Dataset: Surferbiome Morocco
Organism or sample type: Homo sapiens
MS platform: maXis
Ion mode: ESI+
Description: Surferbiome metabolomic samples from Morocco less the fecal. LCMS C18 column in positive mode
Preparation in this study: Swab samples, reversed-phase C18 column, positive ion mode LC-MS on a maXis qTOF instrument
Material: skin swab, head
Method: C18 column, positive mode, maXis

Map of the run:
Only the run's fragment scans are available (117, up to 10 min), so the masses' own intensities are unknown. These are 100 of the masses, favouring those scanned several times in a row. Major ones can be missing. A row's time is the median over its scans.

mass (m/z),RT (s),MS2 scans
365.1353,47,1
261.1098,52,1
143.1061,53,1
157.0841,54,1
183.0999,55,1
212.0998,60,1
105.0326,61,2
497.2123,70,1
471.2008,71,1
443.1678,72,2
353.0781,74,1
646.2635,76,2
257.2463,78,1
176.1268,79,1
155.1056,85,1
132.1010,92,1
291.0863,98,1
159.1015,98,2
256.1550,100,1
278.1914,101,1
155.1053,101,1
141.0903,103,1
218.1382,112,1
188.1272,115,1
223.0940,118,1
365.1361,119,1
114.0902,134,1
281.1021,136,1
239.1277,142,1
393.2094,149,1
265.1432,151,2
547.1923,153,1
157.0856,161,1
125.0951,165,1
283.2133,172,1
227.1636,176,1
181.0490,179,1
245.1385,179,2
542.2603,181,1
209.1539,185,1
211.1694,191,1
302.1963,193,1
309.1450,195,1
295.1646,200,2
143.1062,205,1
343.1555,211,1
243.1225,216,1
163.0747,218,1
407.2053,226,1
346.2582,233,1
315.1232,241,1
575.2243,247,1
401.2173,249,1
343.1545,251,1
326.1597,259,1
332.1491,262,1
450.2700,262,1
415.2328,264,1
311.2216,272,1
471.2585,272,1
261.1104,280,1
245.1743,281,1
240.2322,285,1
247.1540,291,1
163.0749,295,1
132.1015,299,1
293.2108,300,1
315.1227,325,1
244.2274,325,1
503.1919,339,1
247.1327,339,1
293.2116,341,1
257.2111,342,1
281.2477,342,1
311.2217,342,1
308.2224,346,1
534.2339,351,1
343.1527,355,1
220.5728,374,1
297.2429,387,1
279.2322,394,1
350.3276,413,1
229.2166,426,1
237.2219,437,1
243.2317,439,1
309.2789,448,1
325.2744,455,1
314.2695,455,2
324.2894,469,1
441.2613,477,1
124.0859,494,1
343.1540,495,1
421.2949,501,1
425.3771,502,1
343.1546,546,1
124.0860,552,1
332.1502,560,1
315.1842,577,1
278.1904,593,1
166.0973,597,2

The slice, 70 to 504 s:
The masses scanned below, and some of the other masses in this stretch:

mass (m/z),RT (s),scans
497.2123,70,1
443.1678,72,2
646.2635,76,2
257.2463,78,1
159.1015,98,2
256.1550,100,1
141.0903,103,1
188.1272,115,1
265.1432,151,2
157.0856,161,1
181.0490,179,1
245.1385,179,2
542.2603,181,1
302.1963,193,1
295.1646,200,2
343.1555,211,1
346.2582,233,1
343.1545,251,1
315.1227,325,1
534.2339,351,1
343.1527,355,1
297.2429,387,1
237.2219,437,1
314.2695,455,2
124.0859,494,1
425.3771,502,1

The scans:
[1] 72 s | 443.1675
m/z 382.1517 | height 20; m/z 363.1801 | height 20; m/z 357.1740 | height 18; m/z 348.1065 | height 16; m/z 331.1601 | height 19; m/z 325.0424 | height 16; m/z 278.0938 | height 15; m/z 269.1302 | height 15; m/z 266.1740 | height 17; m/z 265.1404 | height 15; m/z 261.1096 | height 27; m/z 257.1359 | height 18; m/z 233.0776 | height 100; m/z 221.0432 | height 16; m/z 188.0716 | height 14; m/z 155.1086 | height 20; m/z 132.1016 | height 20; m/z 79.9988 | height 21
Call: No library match. Ranked ion formulas (unconfirmed): C23H27N2O5S+ 0.12.

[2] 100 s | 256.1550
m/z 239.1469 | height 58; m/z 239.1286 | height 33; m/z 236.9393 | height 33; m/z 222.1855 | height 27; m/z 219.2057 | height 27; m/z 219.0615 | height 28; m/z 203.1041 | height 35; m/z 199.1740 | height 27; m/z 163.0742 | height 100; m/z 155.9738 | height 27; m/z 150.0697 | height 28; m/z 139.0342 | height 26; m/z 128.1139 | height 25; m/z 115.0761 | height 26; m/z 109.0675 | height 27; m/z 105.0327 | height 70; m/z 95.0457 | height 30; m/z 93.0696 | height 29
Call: Tentative composition C13H22NO4+. This spectrum alone may not be enough to confirm it. Much of the strong signal is not assigned to this ion.

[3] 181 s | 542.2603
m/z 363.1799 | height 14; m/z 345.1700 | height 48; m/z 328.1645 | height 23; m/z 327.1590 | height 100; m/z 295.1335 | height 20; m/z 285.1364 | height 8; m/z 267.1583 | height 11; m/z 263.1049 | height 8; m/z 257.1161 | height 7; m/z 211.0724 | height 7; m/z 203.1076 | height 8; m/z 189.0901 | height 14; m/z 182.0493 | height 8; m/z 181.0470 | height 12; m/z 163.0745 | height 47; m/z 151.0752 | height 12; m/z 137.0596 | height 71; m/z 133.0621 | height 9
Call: Ion formula C26H40NO11+; adduct and structure open.

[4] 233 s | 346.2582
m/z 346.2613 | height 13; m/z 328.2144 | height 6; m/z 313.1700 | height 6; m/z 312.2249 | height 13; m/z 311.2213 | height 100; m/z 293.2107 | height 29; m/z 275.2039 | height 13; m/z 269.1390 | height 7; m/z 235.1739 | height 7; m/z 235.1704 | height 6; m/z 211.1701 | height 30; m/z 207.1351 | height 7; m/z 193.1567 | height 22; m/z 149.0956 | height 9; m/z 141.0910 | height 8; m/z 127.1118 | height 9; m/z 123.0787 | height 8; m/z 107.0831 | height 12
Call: Likely formula C18H32O5 ([M+NH4]+, ion C18H36NO5+).

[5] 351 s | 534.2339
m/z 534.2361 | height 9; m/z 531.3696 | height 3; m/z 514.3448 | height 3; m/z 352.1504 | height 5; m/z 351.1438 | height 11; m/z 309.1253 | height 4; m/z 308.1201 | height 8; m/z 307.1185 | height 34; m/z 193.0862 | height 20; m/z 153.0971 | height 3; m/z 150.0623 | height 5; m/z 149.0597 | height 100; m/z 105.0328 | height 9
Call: Likely formula C27H32O10 ([M+NH4]+, ion C27H36NO10+). Class: Benzene and substituted derivatives.
Possible structures for C27H32O10 [M+NH4]+ (probability):
  0.20 O=C(CCCC(=O)OCCOCCOC(=O)c1ccccc1)OCCOCCOC(=O)c1ccccc1 (in silico)
  0.80 other

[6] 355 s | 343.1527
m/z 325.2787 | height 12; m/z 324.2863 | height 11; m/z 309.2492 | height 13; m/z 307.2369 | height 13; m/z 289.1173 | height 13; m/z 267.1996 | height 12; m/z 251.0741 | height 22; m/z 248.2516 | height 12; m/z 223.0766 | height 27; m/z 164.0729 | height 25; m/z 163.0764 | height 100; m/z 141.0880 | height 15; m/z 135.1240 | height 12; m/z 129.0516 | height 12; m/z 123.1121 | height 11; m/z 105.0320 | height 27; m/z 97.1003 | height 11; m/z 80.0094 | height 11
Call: Tentative composition C20H23O5+. A better scan would help confirm this. Much of the strong signal is not assigned to this ion.

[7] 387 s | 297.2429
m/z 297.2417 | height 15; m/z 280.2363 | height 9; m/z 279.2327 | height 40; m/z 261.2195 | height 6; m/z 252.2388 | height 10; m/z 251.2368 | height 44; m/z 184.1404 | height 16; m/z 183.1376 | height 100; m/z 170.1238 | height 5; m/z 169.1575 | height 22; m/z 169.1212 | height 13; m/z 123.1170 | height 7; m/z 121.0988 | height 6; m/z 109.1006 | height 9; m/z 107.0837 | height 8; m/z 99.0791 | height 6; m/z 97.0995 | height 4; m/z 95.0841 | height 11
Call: Tentative composition C18H33O3+. This ion alone may not settle the call.

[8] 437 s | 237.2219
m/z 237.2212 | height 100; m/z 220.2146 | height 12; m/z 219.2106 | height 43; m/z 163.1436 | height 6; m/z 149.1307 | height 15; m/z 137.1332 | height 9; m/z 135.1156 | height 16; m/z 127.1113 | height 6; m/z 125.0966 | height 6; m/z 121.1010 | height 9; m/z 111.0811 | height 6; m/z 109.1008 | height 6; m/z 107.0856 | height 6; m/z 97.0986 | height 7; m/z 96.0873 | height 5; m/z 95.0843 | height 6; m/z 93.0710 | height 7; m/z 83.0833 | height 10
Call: Ion formula C16H29O+; adduct and structure open.
Possible structures for C16H28O [M+H]+ (probability):
  0.09 Ambroxide, CC1(C)CCCC2(C)C1CCC1(C)OCCC12
  0.91 other

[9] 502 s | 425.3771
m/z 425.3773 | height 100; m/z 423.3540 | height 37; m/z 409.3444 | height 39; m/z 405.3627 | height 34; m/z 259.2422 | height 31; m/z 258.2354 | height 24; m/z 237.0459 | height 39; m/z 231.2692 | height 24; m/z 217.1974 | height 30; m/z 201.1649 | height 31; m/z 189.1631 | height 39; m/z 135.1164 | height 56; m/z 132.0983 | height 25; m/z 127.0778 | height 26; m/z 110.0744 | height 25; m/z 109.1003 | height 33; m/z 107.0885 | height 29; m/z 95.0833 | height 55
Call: Tentative composition C30H49O+. A better scan would help confirm this. Much of the strong signal is not assigned to this ion.

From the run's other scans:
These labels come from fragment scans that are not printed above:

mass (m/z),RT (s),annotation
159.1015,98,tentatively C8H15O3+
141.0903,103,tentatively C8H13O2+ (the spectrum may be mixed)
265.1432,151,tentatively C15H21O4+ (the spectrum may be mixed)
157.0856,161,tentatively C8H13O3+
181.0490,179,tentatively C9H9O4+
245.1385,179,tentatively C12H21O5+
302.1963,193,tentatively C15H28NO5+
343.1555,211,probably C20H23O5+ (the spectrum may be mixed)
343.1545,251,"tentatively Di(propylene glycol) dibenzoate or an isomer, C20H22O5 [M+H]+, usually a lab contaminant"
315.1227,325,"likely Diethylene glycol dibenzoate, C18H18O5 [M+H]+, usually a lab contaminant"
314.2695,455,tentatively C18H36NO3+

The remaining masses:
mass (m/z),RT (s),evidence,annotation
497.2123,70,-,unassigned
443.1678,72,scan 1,unassigned
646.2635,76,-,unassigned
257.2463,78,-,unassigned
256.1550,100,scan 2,tentatively C13H22NO4+ (the spectrum may be mixed)
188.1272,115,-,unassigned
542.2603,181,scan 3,probably C26H40NO11+
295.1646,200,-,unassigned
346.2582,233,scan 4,probably C18H32O5 [M+NH4]+
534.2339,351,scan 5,probably C27H32O10 [M+NH4]+
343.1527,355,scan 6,tentatively C20H23O5+ (the spectrum may be mixed)
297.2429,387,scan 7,tentatively C18H33O3+
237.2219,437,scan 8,C16H29O+
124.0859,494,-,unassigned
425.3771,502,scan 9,tentatively C30H49O+ (the spectrum may be mixed)